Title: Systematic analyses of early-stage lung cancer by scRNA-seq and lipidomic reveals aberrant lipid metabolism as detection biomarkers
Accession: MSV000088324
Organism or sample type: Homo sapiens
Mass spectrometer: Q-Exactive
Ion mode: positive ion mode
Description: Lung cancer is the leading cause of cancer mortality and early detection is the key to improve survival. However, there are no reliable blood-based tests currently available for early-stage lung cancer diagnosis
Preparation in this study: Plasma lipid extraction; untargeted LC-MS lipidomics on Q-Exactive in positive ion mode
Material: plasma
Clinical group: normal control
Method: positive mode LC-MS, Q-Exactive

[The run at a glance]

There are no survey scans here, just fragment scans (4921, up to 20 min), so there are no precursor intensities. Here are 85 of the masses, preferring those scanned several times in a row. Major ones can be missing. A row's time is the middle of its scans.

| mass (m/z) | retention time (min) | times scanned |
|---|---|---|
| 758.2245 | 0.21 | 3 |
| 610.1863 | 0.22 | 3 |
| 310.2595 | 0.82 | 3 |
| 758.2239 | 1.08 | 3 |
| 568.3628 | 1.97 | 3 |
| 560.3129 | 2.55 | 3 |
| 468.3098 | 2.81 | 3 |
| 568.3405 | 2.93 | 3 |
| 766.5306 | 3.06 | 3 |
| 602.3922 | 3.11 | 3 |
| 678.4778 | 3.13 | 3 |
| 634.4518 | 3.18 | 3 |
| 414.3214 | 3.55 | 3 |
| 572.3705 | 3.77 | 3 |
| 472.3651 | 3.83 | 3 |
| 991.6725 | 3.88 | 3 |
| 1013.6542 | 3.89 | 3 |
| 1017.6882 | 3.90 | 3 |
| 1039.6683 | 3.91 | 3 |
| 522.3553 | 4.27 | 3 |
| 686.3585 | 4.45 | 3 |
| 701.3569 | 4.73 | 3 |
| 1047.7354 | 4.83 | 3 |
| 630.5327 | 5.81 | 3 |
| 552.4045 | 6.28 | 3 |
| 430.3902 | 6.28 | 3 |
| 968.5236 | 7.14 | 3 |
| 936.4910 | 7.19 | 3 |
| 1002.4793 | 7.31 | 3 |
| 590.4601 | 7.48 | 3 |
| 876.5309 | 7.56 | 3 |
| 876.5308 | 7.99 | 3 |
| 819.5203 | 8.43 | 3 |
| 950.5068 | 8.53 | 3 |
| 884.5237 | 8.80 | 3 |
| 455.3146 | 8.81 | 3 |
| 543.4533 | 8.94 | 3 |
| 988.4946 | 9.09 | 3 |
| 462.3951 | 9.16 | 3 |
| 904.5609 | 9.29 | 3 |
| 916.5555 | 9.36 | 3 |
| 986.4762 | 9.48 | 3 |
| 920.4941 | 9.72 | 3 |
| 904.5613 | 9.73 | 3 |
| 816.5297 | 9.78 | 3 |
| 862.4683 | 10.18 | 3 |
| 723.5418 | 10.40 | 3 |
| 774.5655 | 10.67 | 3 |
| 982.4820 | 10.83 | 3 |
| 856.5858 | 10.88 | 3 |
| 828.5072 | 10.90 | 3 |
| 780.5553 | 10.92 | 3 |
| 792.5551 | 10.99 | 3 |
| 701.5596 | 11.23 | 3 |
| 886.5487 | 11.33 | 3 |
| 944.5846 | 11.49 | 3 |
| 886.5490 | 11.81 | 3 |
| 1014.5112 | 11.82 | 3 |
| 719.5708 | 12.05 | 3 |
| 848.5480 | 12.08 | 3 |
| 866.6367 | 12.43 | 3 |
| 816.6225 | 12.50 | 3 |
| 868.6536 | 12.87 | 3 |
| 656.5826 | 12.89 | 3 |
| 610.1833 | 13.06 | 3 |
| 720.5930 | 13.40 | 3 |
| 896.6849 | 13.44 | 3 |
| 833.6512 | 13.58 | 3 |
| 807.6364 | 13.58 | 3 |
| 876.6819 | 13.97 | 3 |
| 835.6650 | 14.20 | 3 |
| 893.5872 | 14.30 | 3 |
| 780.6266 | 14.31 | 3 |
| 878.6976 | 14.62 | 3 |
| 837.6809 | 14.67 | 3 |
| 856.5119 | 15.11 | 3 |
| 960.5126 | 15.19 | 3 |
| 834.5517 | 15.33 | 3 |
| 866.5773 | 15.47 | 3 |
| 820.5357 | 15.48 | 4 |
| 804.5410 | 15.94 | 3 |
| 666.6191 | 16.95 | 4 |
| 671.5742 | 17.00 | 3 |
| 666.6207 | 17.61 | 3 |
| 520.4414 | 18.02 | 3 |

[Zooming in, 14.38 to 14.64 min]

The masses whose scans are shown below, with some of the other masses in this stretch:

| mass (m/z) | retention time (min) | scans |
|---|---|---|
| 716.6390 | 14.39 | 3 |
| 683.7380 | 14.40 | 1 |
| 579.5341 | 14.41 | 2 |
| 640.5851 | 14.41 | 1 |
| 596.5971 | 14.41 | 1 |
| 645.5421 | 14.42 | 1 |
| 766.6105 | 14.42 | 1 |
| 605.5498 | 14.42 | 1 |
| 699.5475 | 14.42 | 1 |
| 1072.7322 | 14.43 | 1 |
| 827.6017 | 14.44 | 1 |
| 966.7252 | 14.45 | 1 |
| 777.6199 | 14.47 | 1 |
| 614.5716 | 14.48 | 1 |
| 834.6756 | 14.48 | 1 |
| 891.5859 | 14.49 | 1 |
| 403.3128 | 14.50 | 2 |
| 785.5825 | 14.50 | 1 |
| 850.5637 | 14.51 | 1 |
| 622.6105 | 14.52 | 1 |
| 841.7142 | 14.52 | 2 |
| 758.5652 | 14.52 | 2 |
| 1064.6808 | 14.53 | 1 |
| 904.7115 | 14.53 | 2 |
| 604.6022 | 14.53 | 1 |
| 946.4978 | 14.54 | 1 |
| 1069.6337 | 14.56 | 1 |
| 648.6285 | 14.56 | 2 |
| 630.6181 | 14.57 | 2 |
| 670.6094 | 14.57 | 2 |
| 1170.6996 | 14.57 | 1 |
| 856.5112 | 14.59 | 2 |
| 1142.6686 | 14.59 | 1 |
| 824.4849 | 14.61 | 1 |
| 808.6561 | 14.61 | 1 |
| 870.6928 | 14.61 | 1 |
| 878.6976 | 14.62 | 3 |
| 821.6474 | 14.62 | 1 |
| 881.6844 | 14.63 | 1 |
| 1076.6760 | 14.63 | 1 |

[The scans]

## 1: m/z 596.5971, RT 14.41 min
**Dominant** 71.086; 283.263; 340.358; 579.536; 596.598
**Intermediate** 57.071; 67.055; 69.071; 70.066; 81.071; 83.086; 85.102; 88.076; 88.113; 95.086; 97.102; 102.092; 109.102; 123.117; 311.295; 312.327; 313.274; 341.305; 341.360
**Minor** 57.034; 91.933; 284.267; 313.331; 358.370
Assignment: Best ion formula, uncertain: C38H78NO3+. This scan alone may not settle the call.
Fragment ions: 596.598 = C38H78NO3+ precursor; 358.370 = C22H48NO2+; 341.305 = C21H41O3+; 340.358 = C22H46NO+; 313.274 = C19H37O3+; 312.327 = C20H42NO+; 311.295 = C20H39O2+; 283.263 = C18H35O2+; 123.117 = C9H15+; 109.102 = C8H13+; 102.092 = C5H12NO+; 97.102 = C7H13+; 95.086 = C7H11+; 88.113 = C5H14N+; 88.076 = C4H10NO+; 85.102 = C6H13+; 83.086 = C6H11+; 81.071 = C6H9+; 71.086 = C5H11+; 70.066 = C4H8N+; 69.071 = C5H9+; 67.055 = C5H7+; 57.071 = C4H9+; 57.034 = C3H5O+
Possible structures for C38H77NO3 [M+H]+ (probability): N-dotriacontyl-5,6-dihydroxyhexanamide, CCCCCCCCCCCCCCCCCCCCCCCCCCCCCCCCNC(=O)CCCC(O)CO (5%); N-(16,18-dihydroxyoctadecyl)icosanamide, CCCCCCCCCCCCCCCCCCCC(=O)NCCCCCCCCCCCCCCCC(O)CCO (5%); not listed (90%)

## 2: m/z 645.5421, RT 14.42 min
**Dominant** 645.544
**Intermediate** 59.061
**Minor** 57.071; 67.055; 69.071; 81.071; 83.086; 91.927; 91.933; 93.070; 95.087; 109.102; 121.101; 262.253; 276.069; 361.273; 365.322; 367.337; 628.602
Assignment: The ion is C39H74NaO5+.

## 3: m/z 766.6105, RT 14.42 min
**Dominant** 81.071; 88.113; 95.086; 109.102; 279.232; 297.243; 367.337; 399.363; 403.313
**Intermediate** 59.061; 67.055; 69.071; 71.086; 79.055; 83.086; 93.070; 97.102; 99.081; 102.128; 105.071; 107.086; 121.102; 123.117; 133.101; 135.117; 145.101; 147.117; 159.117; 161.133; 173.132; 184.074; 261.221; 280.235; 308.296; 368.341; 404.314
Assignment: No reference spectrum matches. No confident formula. Fragments with one fitting formula: 123.117 C9H15+, 121.102 C9H13+, 109.102 C8H13+, 107.086 C8H11+, 105.071 C8H9+, 102.128 C6H16N+, 97.102 C7H13+, 95.086 C7H11+, 93.070 C7H9+, 88.113 C5H14N+, 83.086 C6H11+, 81.071 C6H9+, 79.055 C6H7+, 71.086 C5H11+, 69.071 C5H9+, 67.055 C5H7+, 59.061 C2H7N2+.

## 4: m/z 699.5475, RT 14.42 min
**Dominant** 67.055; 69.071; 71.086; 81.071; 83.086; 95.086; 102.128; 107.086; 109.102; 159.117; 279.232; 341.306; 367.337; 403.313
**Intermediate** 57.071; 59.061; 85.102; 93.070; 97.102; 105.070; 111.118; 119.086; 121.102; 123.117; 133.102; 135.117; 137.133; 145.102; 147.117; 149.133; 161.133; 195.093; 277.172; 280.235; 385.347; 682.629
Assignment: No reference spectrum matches. No confident formula. Fragments with one fitting formula: 123.117 C9H15+, 121.102 C9H13+, 119.086 C9H11+, 111.118 C8H15+, 109.102 C8H13+, 107.086 C8H11+, 105.070 C8H9+, 102.128 C6H16N+, 97.102 C7H13+, 95.086 C7H11+, 93.070 C7H9+, 85.102 C6H13+, 83.086 C6H11+, 81.071 C6H9+, 71.086 C5H11+, 69.071 C5H9+, 67.055 C5H7+, 59.061 C2H7N2+, 57.071 C4H9+.

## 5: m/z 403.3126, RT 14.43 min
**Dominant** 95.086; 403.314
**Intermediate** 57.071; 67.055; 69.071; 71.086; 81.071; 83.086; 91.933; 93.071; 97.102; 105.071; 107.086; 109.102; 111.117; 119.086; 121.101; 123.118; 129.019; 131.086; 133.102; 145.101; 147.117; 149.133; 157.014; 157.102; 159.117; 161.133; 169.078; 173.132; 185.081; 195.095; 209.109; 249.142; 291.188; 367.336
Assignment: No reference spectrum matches. Candidate ion formulas, none certain: C28H39N2+ 0.09. Mass differences fit HCl to 367.336. Fragments with one fitting formula: 149.133 C11H17+, 133.102 C10H13+, 131.086 C10H11+, 123.118 C9H15+, 119.086 C9H11+, 111.117 C8H15+, 109.102 C8H13+, 107.086 C8H11+, 105.071 C8H9+, 97.102 C7H13+, 95.086 C7H11+, 93.071 C7H9+, 83.086 C6H11+, 81.071 C6H9+, 71.086 C5H11+, 69.071 C5H9+, 67.055 C5H7+, 57.071 C4H9+.

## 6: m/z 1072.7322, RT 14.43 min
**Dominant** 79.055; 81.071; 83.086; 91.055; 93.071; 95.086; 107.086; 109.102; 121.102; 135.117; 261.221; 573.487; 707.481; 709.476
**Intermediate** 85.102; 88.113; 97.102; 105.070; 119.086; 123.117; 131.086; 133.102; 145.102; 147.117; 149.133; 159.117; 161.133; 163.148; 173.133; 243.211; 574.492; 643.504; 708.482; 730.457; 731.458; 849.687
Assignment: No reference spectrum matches. No confident formula. Fragments with one fitting formula: 145.102 C11H13+, 133.102 C10H13+, 119.086 C9H11+, 109.102 C8H13+, 107.086 C8H11+, 105.070 C8H9+, 97.102 C7H13+, 95.086 C7H11+, 93.071 C7H9+, 91.055 C7H7+, 88.113 C5H14N+, 85.102 C6H13+, 83.086 C6H11+, 81.071 C6H9+, 79.055 C6H7+.

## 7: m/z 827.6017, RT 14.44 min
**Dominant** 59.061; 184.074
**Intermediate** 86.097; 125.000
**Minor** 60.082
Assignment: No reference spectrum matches. No confident formula. Fragments with one fitting formula: 86.097 C5H12N+, 59.061 C2H7N2+.

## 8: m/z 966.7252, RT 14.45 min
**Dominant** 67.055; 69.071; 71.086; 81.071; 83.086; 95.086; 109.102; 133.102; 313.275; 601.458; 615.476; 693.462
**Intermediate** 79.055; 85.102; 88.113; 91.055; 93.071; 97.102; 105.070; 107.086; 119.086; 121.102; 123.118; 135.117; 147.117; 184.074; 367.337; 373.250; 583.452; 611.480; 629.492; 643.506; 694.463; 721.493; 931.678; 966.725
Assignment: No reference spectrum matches. No confident formula. Fragments with one fitting formula: 123.118 C9H15+, 121.102 C9H13+, 119.086 C9H11+, 109.102 C8H13+, 107.086 C8H11+, 105.070 C8H9+, 97.102 C7H13+, 95.086 C7H11+, 93.071 C7H9+, 91.055 C7H7+, 88.113 C5H14N+, 85.102 C6H13+, 83.086 C6H11+, 81.071 C6H9+, 79.055 C6H7+, 71.086 C5H11+, 69.071 C5H9+, 67.055 C5H7+.

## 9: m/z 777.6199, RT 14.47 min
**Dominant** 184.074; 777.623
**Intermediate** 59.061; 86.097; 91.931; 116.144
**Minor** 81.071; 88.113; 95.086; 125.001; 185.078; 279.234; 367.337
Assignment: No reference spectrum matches. No confident formula. Fragments with one fitting formula: 116.144 C7H18N+, 88.113 C5H14N+, 86.097 C5H12N+, 81.071 C6H9+, 59.061 C2H7N2+.

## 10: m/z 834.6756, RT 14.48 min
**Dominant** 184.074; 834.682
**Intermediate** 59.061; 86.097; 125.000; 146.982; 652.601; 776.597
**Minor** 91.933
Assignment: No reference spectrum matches. No confident formula. Fragments with one fitting formula: 86.097 C5H12N+, 59.061 C2H7N2+.

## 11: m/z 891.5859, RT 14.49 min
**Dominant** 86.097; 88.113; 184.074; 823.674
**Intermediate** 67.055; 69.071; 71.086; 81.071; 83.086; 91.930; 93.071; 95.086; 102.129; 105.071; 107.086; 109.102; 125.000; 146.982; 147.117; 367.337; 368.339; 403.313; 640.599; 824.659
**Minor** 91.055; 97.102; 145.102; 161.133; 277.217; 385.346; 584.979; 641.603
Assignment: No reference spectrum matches. No confident formula. Fragments with one fitting formula: 109.102 C8H13+, 107.086 C8H11+, 105.071 C8H9+, 102.129 C6H16N+, 95.086 C7H11+, 93.071 C7H9+, 88.113 C5H14N+, 86.097 C5H12N+, 83.086 C6H11+, 81.071 C6H9+, 71.086 C5H11+, 69.071 C5H9+, 67.055 C5H7+.

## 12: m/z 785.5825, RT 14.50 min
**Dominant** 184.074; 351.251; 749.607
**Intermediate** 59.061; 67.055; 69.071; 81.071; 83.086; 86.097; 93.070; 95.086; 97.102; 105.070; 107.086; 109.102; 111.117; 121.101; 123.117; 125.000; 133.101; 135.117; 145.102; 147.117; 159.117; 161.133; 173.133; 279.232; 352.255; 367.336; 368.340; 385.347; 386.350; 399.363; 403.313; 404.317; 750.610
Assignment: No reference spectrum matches. No confident formula. Mass differences fit HCl to 749.607. Fragments with one fitting formula: 123.117 C9H15+, 111.117 C8H15+, 109.102 C8H13+, 107.086 C8H11+, 105.070 C8H9+, 97.102 C7H13+, 95.086 C7H11+, 93.070 C7H9+, 86.097 C5H12N+, 83.086 C6H11+, 81.071 C6H9+, 69.071 C5H9+, 67.055 C5H7+, 59.061 C2H7N2+.

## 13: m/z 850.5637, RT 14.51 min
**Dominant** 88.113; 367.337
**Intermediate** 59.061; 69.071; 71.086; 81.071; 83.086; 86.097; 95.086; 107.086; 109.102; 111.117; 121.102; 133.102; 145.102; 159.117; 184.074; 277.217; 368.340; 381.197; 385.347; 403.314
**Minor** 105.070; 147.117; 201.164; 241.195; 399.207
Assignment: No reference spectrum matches. No confident formula. Fragments with one fitting formula: 121.102 C9H13+, 111.117 C8H15+, 109.102 C8H13+, 107.086 C8H11+, 95.086 C7H11+, 88.113 C5H14N+, 86.097 C5H12N+, 83.086 C6H11+, 81.071 C6H9+, 71.086 C5H11+, 69.071 C5H9+, 59.061 C2H7N2+.

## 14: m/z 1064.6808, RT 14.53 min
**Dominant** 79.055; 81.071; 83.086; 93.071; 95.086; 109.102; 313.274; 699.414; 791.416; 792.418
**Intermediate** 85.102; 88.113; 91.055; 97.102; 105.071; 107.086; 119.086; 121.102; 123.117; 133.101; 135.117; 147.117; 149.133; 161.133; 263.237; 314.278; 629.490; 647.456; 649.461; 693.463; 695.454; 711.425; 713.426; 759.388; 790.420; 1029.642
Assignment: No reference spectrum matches. No confident formula. Mass differences fit H2O + NH3 to 1029.642. Fragments with one fitting formula: 123.117 C9H15+, 121.102 C9H13+, 109.102 C8H13+, 107.086 C8H11+, 105.071 C8H9+, 97.102 C7H13+, 95.086 C7H11+, 93.071 C7H9+, 91.055 C7H7+, 88.113 C5H14N+, 85.102 C6H13+, 83.086 C6H11+, 81.071 C6H9+, 79.055 C6H7+.

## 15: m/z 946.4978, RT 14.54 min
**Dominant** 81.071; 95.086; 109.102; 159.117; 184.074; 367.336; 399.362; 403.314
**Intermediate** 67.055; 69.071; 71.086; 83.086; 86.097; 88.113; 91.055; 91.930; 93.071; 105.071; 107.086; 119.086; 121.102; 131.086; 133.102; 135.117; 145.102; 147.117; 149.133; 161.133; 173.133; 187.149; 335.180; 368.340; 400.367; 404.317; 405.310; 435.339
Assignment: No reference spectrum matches. No confident formula. Fragments with one fitting formula: 135.117 C10H15+, 131.086 C10H11+, 121.102 C9H13+, 119.086 C9H11+, 109.102 C8H13+, 107.086 C8H11+, 105.071 C8H9+, 95.086 C7H11+, 93.071 C7H9+, 91.055 C7H7+, 88.113 C5H14N+, 86.097 C5H12N+, 83.086 C6H11+, 81.071 C6H9+, 71.086 C5H11+, 69.071 C5H9+, 67.055 C5H7+.

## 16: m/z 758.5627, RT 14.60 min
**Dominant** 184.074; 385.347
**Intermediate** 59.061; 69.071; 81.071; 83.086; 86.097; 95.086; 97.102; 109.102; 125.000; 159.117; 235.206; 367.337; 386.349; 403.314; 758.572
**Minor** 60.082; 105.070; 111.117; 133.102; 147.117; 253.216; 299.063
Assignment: Probably PC 34:2, C42H80NO8P, as [M+H]+. This scan alone may not settle the call.
Fragment ions: 758.572 = C42H81NO8P+ precursor; 385.347 = C27H45O+; 367.337 = C27H43+; 253.216 = C16H29O2+; 235.206 = C16H27O+; 159.117 = C12H15+; 147.117 = C11H15+; 133.102 = C10H13+; 125.000 = C2H6O4P+; 111.117 = C8H15+; 109.102 = C8H13+; 105.070 = C8H9+; 97.102 = C7H13+; 95.086 = C7H11+; 86.097 = C5H12N+; 83.086 = C6H11+; 81.071 = C6H9+; 69.071 = C5H9+; 60.082 = C3H10N+

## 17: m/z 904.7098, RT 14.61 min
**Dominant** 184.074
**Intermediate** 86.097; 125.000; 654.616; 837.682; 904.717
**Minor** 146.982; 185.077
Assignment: Ion C54H99NO7P+, likely [M+H]+ of C54H98NO7P; structure open. This scan alone may not settle the call.
Fragment ions: 904.717 = C54H99NO7P+ precursor; 837.682 = C50H94O7P+; 125.000 = C2H6O4P+; 86.097 = C5H12N+

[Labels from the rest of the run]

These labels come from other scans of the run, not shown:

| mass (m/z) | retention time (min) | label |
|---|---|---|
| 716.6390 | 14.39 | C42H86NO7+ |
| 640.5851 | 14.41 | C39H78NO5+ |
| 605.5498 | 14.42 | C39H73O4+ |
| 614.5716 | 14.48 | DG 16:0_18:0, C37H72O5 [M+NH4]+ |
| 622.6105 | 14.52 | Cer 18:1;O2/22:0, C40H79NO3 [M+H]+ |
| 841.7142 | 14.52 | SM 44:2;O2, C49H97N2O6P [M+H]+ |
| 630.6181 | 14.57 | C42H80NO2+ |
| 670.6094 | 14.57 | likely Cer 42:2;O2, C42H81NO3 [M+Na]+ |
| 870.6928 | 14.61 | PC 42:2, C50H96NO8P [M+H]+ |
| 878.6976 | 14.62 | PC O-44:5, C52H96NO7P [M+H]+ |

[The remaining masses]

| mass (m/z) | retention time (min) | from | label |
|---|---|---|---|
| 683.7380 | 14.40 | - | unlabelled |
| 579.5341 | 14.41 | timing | probably [M+H-H2O]+ of the molecule that gives 614.5716 (DG 16:0_18:0) |
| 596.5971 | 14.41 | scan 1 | tentatively C38H78NO3+ |
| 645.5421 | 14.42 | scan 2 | probably C39H74NaO5+ |
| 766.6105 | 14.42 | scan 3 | unlabelled |
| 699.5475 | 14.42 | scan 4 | unlabelled |
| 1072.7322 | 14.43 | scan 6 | unlabelled |
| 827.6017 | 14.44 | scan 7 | unlabelled |
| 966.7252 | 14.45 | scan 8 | unlabelled |
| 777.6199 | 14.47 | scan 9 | unlabelled |
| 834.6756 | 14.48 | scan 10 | unlabelled |
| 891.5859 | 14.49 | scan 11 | unlabelled |
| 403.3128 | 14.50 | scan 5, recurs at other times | unlabelled (perhaps background, or a peak's tail) |
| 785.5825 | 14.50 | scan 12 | unlabelled |
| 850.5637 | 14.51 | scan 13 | unlabelled |
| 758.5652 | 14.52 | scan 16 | likely PC 34:2, C42H80NO8P [M+H]+ |
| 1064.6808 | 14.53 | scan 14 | unlabelled |
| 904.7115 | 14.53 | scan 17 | probably C54H98NO7P [M+H]+ |
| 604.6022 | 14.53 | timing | probably [M+H-H2O]+ of the molecule that gives 622.6105 (Cer 18:1;O2/22:0) |
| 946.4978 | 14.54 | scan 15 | unlabelled |
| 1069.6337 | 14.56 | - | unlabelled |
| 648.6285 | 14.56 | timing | probably [M+H]+ of the molecule that gives 670.6094 (likely Cer 42:2;O2) |
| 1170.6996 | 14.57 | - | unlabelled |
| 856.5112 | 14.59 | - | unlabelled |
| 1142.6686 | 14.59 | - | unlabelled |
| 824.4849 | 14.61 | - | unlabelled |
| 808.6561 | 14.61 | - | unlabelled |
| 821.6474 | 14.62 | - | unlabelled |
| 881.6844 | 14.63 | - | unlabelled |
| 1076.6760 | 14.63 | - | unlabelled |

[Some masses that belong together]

- At 14.48 min, 2 masses probably come from one molecule, DG 16:0_18:0 (C37H72O5): 614.5716 [M+NH4]+ and 579.5341 [M+H-H2O]+.
- At 14.52 min, 2 masses probably come from one molecule, Cer 18:1;O2/22:0 (C40H79NO3): 622.6105 [M+H]+ and 604.6022 [M+H-H2O]+.
- At 14.57 min, 2 masses probably come from one molecule, likely Cer 42:2;O2 (C42H81NO3): 670.6094 [M+Na]+ and 648.6285 [M+H]+.